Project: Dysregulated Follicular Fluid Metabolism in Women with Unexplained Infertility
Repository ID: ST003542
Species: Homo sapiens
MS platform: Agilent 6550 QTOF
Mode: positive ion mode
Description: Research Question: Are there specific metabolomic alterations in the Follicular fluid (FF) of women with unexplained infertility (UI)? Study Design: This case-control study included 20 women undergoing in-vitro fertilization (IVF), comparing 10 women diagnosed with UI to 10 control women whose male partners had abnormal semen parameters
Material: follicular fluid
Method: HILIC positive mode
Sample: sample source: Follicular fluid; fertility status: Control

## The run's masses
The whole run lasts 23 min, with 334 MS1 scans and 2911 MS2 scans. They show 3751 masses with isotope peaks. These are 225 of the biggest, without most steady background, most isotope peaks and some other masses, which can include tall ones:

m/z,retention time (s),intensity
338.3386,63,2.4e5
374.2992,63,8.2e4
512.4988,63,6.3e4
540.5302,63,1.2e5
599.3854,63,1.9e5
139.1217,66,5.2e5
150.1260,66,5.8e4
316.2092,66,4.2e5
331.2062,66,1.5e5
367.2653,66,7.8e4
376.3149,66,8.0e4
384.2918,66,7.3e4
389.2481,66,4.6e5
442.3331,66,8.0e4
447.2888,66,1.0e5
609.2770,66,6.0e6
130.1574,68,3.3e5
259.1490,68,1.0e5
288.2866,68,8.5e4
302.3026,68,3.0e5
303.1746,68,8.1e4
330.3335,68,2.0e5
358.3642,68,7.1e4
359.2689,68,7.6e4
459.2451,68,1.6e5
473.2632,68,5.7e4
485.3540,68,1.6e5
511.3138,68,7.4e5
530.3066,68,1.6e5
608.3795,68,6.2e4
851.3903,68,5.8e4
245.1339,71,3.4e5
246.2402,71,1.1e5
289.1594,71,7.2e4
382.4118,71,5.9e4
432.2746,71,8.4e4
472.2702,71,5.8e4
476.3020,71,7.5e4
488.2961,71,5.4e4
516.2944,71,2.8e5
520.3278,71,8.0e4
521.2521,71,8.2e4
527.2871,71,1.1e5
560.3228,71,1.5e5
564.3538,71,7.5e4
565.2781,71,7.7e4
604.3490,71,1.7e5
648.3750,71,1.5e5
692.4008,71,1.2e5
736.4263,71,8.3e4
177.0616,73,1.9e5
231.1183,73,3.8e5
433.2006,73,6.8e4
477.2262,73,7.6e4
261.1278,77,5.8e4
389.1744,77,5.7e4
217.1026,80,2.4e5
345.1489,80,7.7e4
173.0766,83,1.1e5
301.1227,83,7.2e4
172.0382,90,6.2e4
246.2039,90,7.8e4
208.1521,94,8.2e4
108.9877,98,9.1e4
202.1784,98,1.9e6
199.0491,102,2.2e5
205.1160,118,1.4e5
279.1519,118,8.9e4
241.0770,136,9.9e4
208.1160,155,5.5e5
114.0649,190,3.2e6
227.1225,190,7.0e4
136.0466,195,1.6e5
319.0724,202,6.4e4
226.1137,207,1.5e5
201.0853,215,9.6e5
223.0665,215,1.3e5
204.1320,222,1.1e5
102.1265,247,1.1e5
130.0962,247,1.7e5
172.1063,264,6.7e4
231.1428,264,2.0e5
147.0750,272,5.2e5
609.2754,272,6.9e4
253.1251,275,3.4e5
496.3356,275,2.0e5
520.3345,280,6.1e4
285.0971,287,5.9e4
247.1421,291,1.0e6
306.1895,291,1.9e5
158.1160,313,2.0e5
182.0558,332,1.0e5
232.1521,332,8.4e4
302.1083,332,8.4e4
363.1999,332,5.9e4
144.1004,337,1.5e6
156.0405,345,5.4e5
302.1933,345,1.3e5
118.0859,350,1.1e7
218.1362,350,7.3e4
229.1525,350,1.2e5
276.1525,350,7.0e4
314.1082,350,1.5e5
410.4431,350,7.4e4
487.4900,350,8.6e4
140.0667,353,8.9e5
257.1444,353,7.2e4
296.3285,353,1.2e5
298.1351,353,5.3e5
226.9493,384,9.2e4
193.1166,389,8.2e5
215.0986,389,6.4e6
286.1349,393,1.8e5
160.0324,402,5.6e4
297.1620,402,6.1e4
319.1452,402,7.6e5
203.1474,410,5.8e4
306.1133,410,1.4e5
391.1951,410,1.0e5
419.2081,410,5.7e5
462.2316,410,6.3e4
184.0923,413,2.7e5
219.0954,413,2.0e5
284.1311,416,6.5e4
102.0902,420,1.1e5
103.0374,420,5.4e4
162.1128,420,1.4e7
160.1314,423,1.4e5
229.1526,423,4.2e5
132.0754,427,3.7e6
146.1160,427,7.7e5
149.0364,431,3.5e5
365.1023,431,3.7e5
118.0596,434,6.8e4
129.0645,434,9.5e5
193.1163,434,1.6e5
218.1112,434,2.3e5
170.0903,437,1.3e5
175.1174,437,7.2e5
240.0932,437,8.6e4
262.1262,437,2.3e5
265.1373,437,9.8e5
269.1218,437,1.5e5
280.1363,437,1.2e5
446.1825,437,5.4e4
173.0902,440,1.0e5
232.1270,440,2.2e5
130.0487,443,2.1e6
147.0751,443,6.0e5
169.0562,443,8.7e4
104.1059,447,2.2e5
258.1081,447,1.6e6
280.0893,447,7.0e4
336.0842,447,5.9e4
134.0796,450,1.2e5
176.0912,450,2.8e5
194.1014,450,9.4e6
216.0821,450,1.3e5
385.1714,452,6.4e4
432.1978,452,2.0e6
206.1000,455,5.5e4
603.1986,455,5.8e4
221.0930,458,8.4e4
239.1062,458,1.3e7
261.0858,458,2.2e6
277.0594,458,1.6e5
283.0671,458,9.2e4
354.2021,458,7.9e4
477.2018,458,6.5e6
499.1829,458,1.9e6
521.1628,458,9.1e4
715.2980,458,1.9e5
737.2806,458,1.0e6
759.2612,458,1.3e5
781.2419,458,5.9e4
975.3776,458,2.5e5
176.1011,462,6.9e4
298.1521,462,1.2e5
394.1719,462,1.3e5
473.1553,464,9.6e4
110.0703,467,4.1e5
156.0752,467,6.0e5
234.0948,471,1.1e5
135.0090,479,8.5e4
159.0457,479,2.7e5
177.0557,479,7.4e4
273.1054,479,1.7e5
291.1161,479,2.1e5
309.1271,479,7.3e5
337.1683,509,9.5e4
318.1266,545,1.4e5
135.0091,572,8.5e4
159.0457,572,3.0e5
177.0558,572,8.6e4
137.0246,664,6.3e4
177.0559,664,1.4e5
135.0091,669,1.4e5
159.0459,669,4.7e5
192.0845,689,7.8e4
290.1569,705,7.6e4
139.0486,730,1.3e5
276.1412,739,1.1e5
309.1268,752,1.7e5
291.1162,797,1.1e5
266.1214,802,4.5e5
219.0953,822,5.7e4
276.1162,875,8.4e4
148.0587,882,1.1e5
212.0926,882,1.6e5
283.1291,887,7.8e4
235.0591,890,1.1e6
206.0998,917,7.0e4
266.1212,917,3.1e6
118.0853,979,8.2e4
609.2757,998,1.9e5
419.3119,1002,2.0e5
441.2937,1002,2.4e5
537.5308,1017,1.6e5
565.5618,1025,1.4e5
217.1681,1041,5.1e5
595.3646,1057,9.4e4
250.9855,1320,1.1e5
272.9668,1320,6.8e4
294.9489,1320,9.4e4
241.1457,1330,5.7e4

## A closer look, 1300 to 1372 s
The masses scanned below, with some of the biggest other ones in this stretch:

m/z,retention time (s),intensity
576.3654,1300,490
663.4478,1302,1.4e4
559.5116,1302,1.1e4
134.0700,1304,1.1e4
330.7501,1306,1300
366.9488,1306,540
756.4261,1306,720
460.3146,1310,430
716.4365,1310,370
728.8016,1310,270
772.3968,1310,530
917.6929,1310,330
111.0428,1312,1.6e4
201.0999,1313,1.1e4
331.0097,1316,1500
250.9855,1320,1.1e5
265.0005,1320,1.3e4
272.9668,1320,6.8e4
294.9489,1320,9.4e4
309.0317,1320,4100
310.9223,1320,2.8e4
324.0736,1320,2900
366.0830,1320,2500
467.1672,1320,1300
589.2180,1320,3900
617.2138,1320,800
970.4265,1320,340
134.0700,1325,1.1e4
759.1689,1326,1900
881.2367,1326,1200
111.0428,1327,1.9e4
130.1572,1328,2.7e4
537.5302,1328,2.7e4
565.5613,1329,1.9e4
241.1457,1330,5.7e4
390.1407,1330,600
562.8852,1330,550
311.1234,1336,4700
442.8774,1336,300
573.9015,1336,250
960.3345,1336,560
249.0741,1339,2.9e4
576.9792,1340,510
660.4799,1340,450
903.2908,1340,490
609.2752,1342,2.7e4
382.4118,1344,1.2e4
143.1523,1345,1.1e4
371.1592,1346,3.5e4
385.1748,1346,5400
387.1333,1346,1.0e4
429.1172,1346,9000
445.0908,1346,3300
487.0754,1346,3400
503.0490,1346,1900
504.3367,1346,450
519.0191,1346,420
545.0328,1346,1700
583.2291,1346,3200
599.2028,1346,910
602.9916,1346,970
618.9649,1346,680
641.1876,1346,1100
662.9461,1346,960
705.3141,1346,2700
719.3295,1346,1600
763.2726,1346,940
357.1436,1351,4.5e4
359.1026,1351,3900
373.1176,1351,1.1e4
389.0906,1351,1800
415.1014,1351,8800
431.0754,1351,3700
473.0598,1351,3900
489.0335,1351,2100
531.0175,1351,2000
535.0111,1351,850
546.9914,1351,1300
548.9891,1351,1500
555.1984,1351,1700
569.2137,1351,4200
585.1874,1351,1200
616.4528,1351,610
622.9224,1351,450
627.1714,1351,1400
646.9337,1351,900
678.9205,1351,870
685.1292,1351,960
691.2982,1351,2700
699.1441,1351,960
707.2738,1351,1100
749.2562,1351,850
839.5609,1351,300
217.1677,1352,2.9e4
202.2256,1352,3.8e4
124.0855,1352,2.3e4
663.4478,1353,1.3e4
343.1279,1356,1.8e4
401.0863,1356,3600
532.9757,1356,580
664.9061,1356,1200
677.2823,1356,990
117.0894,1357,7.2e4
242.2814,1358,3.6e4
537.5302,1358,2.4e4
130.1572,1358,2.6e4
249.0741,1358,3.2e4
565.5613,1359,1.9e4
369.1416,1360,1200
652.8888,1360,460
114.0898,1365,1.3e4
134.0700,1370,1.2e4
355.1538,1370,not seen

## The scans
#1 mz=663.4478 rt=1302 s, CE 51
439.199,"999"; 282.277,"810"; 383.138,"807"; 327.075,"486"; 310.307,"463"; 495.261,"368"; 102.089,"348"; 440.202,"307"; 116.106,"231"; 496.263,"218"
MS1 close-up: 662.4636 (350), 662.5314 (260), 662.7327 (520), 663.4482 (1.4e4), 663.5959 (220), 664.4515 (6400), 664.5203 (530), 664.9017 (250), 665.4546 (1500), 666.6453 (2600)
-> [M+H]+ of C42H63O4P; a weak lead is Tris(2,4-di-tert-butylphenyl)phosphate, CC(C)(C)c1ccc(OP(=O)(Oc2ccc(C(C)(C)C)cc2C(C)(C)C)Oc2ccc(C(C)(C)C)cc2C(C)(C)C)c(C(C)(C)C)c1 or something close to it.

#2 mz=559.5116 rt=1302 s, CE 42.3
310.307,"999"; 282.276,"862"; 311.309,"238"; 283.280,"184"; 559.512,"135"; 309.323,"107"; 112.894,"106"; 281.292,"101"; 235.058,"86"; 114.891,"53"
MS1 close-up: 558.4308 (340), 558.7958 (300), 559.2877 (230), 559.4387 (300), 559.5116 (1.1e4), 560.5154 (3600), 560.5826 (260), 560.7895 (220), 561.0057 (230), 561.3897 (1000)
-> C34H68N2NaO2+; most likely C34H68N2O2 as [M+Na]+. No structure assigned. Another ion of the same compound would help confirm this. (p = 0.88).
Peak assignments:
  281.292 C18H37N2+
  282.276 C18H36NO+
  309.323 C20H41N2+
  310.307 C20H40NO+
  559.512 precursor

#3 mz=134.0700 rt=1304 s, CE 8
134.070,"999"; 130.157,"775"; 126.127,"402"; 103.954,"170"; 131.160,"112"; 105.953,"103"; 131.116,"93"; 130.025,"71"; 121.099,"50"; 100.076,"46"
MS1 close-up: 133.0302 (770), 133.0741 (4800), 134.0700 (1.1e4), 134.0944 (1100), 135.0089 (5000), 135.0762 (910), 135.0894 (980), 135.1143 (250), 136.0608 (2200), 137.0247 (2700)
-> Ion formula probably C7H8N3+. The call may need more than this one scan. Much of the strong signal is not assigned to this ion.

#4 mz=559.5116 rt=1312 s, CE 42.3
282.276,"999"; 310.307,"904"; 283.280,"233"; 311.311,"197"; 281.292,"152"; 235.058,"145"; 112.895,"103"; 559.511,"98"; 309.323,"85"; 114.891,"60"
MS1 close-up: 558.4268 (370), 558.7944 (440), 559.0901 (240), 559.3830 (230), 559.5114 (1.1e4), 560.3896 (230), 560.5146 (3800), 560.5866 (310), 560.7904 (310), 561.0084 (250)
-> C34H68N2NaO2+; most likely C34H68N2O2 as [M+Na]+. No structure assigned. Another ion of the same compound would help confirm this. (p = 0.87).
Peak assignments:
  281.292 C18H37N2+
  282.276 C18H36NO+
  309.323 C20H41N2+
  310.307 C20H40NO+
  559.511 precursor

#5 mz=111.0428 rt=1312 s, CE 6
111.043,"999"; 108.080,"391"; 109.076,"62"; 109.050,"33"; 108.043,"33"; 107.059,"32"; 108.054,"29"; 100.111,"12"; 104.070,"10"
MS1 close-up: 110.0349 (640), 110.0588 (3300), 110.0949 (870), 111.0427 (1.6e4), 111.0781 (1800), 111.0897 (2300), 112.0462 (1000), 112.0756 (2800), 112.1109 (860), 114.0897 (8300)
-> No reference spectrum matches. No formula scored well.

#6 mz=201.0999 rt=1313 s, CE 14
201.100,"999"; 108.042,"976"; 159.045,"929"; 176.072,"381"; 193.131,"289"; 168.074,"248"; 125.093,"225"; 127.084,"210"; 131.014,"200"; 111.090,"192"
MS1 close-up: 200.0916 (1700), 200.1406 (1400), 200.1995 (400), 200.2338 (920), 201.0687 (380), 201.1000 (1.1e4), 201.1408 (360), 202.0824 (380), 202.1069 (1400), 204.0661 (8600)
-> Ion formula probably C12H13N2O+. The call may need more than this one scan. Much of the strong signal is not assigned to this ion.

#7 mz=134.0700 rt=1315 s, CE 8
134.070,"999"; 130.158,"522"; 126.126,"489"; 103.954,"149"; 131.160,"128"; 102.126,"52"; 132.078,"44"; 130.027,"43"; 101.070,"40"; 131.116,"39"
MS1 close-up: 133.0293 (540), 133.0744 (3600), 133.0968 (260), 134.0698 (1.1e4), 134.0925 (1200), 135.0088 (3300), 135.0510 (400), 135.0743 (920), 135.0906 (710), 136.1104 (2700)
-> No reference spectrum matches. No formula scored well.

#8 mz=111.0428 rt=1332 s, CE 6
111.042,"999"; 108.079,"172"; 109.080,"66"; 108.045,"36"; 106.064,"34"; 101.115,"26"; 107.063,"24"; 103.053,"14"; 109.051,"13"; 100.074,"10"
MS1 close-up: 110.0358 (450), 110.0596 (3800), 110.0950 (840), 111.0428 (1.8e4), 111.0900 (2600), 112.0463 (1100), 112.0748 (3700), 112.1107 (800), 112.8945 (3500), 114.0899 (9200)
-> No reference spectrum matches. No formula scored well.

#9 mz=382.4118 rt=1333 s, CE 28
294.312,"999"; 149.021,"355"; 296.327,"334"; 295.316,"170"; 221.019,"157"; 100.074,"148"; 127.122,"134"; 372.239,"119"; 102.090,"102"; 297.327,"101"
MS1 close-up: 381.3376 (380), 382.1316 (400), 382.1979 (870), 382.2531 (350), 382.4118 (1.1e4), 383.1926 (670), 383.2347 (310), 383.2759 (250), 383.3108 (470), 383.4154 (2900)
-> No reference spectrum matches. No formula scored well. Low-mass fragments fit 127.122 C7H15N2+.

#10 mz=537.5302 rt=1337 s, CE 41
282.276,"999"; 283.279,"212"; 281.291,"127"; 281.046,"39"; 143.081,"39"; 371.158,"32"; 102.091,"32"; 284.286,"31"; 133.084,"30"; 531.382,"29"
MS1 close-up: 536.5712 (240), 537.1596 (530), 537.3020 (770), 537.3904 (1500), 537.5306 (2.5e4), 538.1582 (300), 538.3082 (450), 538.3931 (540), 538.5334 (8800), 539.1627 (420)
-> [M+H]+ of C34H68N2O2; a weak lead is N-[2-(hexadecanoylamino)ethyl]hexadecanamide, CCCCCCCCCCCCCCCC(=O)NCCNC(=O)CCCCCCCCCCCCCCC or something close to it. (p = 0.61). Likely class: Fatty Acyls. This scan alone may not settle the call.
Peak assignments:
  282.276 C18H36NO+

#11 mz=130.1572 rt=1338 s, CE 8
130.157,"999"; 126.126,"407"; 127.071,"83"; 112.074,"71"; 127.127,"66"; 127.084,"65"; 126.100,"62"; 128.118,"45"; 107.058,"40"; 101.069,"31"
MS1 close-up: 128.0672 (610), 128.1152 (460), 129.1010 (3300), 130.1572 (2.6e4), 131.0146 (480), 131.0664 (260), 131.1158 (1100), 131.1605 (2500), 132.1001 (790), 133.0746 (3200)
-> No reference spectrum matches. No formula scored well.

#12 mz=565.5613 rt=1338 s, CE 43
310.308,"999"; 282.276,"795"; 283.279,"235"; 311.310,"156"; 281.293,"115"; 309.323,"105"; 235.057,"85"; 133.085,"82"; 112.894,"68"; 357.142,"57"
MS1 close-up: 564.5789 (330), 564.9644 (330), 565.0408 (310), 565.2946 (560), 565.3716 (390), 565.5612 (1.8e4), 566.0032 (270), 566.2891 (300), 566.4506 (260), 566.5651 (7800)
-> [M+H]+ of C36H72N2O2; a weak lead is N-[2-(hexadecanoylamino)ethyl]octadecanamide, CCCCCCCCCCCCCCCCCC(=O)NCCNC(=O)CCCCCCCCCCCCCCC or something close to it. (p = 0.65). Likely class: Fatty Acyls.
Peak assignments:
  281.293 C18H37N2+
  282.276 C18H36NO+
  309.323 C20H41N2+
  310.308 C20H40NO+

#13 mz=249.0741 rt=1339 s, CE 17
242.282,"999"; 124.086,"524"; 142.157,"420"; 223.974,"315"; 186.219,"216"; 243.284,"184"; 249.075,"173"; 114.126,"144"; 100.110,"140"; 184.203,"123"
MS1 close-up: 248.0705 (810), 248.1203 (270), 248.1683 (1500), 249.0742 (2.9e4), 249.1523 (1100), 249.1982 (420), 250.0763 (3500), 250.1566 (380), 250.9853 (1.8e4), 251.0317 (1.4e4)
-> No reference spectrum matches. No formula scored well.

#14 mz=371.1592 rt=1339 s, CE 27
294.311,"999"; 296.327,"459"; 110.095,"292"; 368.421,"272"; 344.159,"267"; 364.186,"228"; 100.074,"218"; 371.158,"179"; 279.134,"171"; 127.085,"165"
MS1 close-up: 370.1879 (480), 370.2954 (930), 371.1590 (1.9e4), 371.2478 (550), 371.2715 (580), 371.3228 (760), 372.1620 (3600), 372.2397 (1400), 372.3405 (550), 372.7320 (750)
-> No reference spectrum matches. No formula scored well. Low-mass fragments fit 110.095 C7H12N+.

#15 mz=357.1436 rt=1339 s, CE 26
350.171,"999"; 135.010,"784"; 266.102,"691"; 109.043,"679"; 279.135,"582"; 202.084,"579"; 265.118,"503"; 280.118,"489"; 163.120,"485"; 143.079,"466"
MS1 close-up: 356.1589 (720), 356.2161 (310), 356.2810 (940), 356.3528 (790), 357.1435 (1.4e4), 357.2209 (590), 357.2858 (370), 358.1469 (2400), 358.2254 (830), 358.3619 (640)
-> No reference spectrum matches. No formula scored well.

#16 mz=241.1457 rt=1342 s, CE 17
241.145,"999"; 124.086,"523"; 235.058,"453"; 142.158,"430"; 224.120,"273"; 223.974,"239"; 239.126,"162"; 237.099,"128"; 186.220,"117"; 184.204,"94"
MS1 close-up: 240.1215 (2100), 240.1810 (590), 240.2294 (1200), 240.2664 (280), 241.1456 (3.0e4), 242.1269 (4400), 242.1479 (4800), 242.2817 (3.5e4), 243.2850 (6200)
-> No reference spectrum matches. No formula scored well. Mass differences fit NH3 to 224.120. Low-mass fragments fit 124.086 C6H10N3+.

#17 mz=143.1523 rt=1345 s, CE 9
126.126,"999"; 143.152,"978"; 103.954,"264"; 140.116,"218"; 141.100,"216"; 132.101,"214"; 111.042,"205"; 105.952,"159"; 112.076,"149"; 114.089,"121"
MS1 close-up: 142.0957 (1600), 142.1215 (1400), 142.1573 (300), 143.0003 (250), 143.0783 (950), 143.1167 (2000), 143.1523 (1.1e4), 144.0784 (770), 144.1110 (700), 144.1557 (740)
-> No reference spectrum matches. No formula scored well. Mass differences fit NH3 to 126.126. Low-mass fragments fit 126.126 C8H16N+.

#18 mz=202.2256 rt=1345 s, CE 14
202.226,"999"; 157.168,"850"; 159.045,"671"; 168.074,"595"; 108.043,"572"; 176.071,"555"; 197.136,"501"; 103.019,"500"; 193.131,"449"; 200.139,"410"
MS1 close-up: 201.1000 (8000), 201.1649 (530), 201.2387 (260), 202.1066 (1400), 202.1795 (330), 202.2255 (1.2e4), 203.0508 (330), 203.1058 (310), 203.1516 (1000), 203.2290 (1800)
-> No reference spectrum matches. No formula scored well. Mass differences fit C2H7N to 157.168. Low-mass fragments fit 157.168 C9H21N2+.

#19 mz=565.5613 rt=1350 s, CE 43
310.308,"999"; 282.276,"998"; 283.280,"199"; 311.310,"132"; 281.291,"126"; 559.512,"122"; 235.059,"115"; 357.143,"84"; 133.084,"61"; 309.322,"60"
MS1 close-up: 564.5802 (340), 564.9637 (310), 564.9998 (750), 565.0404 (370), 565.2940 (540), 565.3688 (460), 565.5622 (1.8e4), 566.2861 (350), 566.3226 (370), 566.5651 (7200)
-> [M+H]+ of C36H72N2O2; a weak lead is N-[2-(hexadecanoylamino)ethyl]octadecanamide, CCCCCCCCCCCCCCCCCC(=O)NCCNC(=O)CCCCCCCCCCCCCCC or something close to it. This scan alone may not settle the call. (p = 0.69).
Peak assignments:
  282.276 C18H36NO+
  310.308 C20H40NO+

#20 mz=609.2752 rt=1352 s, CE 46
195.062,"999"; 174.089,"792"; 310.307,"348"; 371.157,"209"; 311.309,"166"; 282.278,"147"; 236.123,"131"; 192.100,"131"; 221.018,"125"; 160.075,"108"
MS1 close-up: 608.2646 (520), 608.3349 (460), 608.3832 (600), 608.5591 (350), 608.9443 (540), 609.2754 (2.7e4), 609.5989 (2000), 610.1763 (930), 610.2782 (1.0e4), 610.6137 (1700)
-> The ion is C33H41N2O9+.

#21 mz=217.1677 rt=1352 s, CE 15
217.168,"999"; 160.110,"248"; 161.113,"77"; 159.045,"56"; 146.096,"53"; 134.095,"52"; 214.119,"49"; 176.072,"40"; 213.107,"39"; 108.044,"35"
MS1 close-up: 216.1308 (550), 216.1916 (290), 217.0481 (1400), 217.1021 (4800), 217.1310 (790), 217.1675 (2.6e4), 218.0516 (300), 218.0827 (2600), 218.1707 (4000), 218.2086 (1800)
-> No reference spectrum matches. No formula scored well. Low-mass fragments fit 160.110 C11H14N+, 146.096 C10H12N+, 134.095 C9H12N+.

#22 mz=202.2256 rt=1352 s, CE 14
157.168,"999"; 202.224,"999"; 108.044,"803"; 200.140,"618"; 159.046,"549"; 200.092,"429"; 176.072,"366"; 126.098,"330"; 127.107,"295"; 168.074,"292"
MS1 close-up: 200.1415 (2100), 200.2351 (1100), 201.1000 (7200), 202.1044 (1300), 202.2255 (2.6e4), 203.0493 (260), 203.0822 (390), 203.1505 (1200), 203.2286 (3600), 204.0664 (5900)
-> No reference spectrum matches. No formula scored well. Mass differences fit C2H7N to 157.168. Low-mass fragments fit 157.168 C9H21N2+.

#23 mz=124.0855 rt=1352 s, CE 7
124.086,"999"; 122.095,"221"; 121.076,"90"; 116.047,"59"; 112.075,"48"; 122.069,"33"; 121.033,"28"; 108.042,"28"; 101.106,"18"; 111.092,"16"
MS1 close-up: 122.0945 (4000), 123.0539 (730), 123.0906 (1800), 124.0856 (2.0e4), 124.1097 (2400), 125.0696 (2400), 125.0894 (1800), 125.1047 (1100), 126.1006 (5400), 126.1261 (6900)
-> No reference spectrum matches. No formula scored well. Low-mass fragments fit 122.069 C6H8N3+.

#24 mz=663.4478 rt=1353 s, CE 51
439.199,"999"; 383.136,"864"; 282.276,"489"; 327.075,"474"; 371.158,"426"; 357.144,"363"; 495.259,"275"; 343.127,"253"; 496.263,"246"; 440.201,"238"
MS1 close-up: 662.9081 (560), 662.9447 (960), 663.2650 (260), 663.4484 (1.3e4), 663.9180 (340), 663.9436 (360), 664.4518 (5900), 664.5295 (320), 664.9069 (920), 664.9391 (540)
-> [M+H]+ of C42H63O4P; a weak lead is Tris(2,4-di-tert-butylphenyl)phosphate, CC(C)(C)c1ccc(OP(=O)(Oc2ccc(C(C)(C)C)cc2C(C)(C)C)Oc2ccc(C(C)(C)C)cc2C(C)(C)C)c(C(C)(C)C)c1 or something close to it.

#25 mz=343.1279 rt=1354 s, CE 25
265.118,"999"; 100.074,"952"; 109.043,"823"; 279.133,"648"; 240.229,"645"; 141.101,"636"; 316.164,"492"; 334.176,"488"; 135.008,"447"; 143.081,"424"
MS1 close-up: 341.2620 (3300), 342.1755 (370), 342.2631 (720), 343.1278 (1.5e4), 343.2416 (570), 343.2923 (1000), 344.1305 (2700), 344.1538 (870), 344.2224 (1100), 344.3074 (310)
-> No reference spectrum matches. No formula scored well.

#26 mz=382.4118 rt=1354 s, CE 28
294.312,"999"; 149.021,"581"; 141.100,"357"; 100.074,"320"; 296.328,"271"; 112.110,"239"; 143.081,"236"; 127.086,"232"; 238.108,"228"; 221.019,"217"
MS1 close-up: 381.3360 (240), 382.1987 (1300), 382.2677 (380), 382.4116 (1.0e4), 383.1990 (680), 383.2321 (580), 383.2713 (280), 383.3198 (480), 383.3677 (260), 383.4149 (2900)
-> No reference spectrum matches. No formula scored well. Low-mass fragments fit 127.086 C6H11N2O+.

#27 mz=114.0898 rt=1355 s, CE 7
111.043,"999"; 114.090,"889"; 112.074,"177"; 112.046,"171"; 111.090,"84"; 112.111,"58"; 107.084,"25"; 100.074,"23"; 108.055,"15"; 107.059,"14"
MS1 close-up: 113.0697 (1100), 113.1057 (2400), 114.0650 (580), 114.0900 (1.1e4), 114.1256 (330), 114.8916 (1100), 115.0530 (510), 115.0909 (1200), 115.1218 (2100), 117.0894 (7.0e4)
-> The ion is C6H12NO+. Possibly formed in the source.

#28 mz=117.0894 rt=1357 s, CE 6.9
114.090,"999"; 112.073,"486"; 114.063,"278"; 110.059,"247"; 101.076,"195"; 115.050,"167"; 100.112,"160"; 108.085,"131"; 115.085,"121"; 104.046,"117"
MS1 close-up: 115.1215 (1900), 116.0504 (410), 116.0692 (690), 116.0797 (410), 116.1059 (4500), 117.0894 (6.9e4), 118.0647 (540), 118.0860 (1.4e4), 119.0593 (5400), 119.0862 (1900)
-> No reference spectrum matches. No formula scored well.

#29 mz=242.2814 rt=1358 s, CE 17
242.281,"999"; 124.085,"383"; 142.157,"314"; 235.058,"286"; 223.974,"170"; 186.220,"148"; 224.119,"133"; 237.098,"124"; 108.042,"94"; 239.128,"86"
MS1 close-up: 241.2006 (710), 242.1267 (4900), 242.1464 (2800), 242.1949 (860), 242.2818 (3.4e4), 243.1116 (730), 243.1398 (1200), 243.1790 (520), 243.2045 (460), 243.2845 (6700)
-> Ion formula probably C16H36N+.

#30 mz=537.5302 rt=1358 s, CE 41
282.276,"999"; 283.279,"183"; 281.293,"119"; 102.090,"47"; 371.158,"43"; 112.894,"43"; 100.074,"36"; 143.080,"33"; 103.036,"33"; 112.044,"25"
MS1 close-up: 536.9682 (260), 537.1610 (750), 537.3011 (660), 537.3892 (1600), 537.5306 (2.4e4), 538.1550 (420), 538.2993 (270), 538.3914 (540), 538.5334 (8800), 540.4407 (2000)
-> [M+H]+ of C34H68N2O2; a weak lead is N-[2-(hexadecanoylamino)ethyl]hexadecanamide, CCCCCCCCCCCCCCCC(=O)NCCNC(=O)CCCCCCCCCCCCCCC or something close to it. (p = 0.61). Likely class: Fatty Acyls. This scan alone may not settle the call.
Peak assignments:
  102.090 C5H12NO+
  281.293 C18H37N2+
  282.276 C18H36NO+

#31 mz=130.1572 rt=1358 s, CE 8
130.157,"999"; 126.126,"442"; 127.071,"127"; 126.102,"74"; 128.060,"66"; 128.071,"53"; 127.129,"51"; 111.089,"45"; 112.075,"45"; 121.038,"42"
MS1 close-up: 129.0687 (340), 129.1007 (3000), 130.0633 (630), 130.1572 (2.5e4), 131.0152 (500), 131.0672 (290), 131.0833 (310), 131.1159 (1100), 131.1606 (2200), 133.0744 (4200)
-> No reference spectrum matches. No formula scored well.

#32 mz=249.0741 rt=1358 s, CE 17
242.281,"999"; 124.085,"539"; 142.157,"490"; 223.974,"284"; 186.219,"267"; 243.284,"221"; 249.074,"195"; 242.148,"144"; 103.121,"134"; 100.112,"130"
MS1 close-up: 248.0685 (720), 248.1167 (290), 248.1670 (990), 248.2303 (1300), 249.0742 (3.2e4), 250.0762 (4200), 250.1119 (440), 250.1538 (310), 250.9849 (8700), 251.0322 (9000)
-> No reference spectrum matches. No formula scored well. Low-mass fragments fit 124.085 C6H10N3+, 100.112 C6H14N+.

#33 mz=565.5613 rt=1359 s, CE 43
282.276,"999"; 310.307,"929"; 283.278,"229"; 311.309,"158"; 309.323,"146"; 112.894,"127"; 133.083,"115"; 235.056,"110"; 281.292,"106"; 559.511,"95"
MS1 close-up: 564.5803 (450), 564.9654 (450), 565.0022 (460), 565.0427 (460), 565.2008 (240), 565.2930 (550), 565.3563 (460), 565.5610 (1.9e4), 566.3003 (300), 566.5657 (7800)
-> [M+H]+ of C36H72N2O2; a weak lead is N-[2-(hexadecanoylamino)ethyl]octadecanamide, CCCCCCCCCCCCCCCCCC(=O)NCCNC(=O)CCCCCCCCCCCCCCC or something close to it. (p = 0.64). Likely class: Fatty Acyls.
Peak assignments:
  281.292 C18H37N2+
  282.276 C18H36NO+
  309.323 C20H41N2+
  310.307 C20H40NO+

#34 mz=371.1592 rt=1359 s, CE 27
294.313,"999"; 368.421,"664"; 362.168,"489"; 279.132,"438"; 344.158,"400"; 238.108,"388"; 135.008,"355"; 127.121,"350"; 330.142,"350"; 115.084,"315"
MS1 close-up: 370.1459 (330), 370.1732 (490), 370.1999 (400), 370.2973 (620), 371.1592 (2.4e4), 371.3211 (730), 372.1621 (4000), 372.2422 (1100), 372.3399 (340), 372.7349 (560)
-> Ion formula probably C25H23O3+. Possibly formed in the source. Much of the strong signal is not assigned to this ion.

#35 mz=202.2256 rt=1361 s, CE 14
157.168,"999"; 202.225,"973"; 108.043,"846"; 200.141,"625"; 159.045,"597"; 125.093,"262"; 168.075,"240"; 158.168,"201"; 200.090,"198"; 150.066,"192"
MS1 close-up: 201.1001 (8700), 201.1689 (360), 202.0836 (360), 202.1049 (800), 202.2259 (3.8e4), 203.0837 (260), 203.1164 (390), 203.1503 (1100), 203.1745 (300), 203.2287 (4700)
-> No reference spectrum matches. No formula scored well. Mass differences fit C2H7N to 157.168.

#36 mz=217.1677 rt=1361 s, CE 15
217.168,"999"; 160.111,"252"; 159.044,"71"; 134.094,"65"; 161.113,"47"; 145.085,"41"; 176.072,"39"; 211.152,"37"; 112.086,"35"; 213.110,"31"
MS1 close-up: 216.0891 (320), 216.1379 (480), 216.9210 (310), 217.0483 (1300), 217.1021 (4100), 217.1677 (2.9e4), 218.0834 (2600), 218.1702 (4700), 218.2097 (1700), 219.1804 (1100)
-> Ion formula probably C14H21N2+. The call may need more than this one scan.

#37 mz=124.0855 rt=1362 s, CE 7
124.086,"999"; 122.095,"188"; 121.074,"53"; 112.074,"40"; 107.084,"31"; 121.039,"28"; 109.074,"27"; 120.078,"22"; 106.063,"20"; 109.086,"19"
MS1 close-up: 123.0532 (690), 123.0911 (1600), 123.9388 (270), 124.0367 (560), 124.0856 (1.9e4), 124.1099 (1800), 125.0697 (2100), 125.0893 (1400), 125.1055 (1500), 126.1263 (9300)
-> Ion formula probably C6H10N3+. The call may need more than this one scan.

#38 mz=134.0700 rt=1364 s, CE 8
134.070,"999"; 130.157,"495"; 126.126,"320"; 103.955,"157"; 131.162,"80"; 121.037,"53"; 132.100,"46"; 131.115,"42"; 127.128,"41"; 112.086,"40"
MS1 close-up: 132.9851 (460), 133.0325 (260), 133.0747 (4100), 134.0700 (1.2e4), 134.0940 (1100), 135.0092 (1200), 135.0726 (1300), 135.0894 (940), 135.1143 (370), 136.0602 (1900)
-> Ion formula probably C7H8N3+. The call may need more than this one scan.

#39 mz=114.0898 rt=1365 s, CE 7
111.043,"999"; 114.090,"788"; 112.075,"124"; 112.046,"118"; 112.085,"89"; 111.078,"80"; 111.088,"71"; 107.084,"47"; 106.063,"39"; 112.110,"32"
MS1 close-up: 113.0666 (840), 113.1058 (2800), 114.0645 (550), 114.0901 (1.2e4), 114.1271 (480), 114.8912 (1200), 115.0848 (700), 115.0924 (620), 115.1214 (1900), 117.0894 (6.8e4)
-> Ion formula probably C6H12NO+. Possibly formed in the source. Much of the strong signal is not assigned to this ion.

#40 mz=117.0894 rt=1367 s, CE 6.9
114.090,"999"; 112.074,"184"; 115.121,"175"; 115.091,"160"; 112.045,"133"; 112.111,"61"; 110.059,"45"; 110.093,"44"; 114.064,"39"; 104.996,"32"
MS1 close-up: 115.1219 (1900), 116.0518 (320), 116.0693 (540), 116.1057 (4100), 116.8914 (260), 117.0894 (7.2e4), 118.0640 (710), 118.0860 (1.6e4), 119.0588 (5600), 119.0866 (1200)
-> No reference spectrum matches. No formula scored well.

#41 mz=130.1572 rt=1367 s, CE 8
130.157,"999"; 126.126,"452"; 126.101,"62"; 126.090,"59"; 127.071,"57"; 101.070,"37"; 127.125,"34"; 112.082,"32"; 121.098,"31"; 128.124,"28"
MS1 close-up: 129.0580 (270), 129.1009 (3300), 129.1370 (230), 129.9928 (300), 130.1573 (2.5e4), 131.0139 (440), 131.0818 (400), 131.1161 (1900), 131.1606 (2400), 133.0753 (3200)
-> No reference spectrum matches. No formula scored well.

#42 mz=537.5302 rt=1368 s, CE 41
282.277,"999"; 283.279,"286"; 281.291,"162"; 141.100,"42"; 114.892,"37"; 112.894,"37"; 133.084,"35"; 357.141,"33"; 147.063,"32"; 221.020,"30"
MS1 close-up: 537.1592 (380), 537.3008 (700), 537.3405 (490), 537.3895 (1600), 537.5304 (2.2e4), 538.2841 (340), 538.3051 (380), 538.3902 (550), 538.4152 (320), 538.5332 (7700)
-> [M+H]+ of C34H68N2O2; a weak lead is N-[2-(hexadecanoylamino)ethyl]hexadecanamide, CCCCCCCCCCCCCCCC(=O)NCCNC(=O)CCCCCCCCCCCCCCC or something close to it. (p = 0.61). Likely class: Fatty Acyls. This scan alone may not settle the call.
Peak assignments:
  281.291 C18H37N2+
  282.277 C18H36NO+

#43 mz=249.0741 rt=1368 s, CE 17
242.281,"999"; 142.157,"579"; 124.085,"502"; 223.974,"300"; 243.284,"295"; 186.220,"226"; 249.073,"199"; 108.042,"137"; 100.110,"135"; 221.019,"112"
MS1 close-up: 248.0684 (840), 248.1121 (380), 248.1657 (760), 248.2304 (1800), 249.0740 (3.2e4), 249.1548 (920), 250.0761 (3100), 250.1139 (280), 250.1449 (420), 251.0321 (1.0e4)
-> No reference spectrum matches. No formula scored well. Low-mass fragments fit 124.085 C6H10N3+.

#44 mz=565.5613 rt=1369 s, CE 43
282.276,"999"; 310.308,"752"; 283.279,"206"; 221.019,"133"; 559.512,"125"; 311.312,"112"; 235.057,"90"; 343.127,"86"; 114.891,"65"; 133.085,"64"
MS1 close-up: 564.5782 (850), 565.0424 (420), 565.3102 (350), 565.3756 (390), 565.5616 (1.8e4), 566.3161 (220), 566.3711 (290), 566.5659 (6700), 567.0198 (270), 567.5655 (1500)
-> [M+H]+ of C36H72N2O2; a weak lead is N-[2-(hexadecanoylamino)ethyl]octadecanamide, CCCCCCCCCCCCCCCCCC(=O)NCCNC(=O)CCCCCCCCCCCCCCC or something close to it. This scan alone may not settle the call. (p = 0.69).
Peak assignments:
  282.276 C18H36NO+
  310.308 C20H40NO+

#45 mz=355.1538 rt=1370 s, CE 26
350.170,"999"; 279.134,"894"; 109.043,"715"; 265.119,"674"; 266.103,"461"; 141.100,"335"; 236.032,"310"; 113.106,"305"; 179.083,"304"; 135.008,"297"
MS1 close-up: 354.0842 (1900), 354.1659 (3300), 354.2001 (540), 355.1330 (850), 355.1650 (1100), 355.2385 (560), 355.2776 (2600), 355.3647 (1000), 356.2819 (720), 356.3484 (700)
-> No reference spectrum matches. No formula scored well. Low-mass fragments fit 113.106 C6H13N2+.

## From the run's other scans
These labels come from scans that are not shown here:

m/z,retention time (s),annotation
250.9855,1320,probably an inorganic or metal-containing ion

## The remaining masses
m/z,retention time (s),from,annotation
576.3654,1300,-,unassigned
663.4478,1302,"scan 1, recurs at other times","tentatively Tris(2,4-di-tert-butylphenyl)phosphate or an isomer, C42H63O4P [M+H]+, usually a lab contaminant (perhaps background, or a peak's tail)"
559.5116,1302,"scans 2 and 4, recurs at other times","probably C34H68N2O2 [M+Na]+ (perhaps background, or a peak's tail)"
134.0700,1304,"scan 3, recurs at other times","tentatively C7H8N3+ (the spectrum may be mixed) (perhaps background, or a peak's tail)"
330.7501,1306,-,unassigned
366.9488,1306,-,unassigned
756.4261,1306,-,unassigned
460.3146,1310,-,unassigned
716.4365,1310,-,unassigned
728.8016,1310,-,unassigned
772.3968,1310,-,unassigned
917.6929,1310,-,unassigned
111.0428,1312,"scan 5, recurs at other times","unassigned (perhaps background, or a peak's tail)"
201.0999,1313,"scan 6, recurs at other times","tentatively C12H13N2O+ (the spectrum may be mixed) (perhaps background, or a peak's tail)"
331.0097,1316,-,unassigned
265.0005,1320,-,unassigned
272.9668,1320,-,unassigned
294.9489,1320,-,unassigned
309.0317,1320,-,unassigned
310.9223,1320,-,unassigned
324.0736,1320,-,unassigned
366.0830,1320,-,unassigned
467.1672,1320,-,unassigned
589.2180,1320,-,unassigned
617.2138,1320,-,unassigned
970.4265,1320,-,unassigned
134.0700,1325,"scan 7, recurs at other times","unassigned (perhaps background, or a peak's tail)"
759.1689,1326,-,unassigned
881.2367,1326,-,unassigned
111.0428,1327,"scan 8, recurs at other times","unassigned (perhaps background, or a peak's tail)"
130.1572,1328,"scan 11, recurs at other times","unassigned (perhaps background, or a peak's tail)"
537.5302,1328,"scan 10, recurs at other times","tentatively N-[2-(hexadecanoylamino)ethyl]hexadecanamide or an isomer, C34H68N2O2 [M+H]+, usually a lab contaminant (perhaps background, or a peak's tail)"
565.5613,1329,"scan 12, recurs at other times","tentatively N-[2-(hexadecanoylamino)ethyl]octadecanamide or an isomer, C36H72N2O2 [M+H]+, usually a lab contaminant (perhaps background, or a peak's tail)"
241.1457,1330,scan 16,unassigned
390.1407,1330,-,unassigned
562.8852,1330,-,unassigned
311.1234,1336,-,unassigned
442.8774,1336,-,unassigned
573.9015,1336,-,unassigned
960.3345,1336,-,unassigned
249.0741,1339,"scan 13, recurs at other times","unassigned (perhaps background, or a peak's tail)"
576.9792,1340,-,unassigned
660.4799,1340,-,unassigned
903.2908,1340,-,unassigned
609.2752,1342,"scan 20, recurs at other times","probably C33H41N2O9+ (perhaps background, or a peak's tail)"
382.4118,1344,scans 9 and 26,unassigned
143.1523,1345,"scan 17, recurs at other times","unassigned (perhaps background, or a peak's tail)"
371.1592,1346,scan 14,unassigned
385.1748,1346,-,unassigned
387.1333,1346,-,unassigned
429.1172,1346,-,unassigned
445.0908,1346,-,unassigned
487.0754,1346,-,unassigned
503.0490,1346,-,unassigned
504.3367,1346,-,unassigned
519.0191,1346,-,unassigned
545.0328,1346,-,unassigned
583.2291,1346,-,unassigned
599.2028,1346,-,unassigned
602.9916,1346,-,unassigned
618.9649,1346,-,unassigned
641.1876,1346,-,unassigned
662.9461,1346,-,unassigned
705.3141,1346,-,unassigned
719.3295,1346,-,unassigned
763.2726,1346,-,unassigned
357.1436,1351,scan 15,unassigned
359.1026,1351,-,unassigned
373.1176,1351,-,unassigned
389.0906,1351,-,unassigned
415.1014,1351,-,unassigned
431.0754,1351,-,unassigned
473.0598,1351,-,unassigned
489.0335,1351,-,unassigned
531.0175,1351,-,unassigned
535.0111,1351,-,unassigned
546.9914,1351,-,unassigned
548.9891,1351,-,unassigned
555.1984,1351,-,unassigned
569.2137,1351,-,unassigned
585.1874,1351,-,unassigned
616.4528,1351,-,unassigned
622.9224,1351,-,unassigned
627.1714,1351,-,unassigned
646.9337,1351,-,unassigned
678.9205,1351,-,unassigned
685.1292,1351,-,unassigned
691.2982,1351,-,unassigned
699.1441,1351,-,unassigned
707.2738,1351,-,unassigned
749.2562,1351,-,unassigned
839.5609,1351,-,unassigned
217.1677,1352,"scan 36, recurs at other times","tentatively C14H21N2+ (perhaps background, or a peak's tail)"
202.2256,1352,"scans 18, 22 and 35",unassigned
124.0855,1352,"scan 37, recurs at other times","tentatively C6H10N3+ (perhaps background, or a peak's tail)"
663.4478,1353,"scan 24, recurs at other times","tentatively Tris(2,4-di-tert-butylphenyl)phosphate or an isomer, C42H63O4P [M+H]+, usually a lab contaminant (perhaps background, or a peak's tail)"
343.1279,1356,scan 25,unassigned
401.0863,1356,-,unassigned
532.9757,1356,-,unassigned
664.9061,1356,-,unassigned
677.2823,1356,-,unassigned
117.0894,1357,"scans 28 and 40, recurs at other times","unassigned (perhaps background, or a peak's tail)"
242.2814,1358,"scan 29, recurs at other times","tentatively C16H36N+ (perhaps background, or a peak's tail)"
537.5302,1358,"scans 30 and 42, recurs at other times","tentatively N-[2-(hexadecanoylamino)ethyl]hexadecanamide or an isomer, C34H68N2O2 [M+H]+, usually a lab contaminant (perhaps background, or a peak's tail)"
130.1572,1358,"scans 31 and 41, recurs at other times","unassigned (perhaps background, or a peak's tail)"
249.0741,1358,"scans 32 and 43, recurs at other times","unassigned (perhaps background, or a peak's tail)"
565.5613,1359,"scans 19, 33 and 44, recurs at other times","tentatively N-[2-(hexadecanoylamino)ethyl]octadecanamide or an isomer, C36H72N2O2 [M+H]+, usually a lab contaminant (perhaps background, or a peak's tail)"
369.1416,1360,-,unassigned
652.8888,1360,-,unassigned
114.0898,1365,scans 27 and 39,probably C6H12NO+
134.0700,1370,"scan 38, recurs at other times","tentatively C7H8N3+ (perhaps background, or a peak's tail)"
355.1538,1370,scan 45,unassigned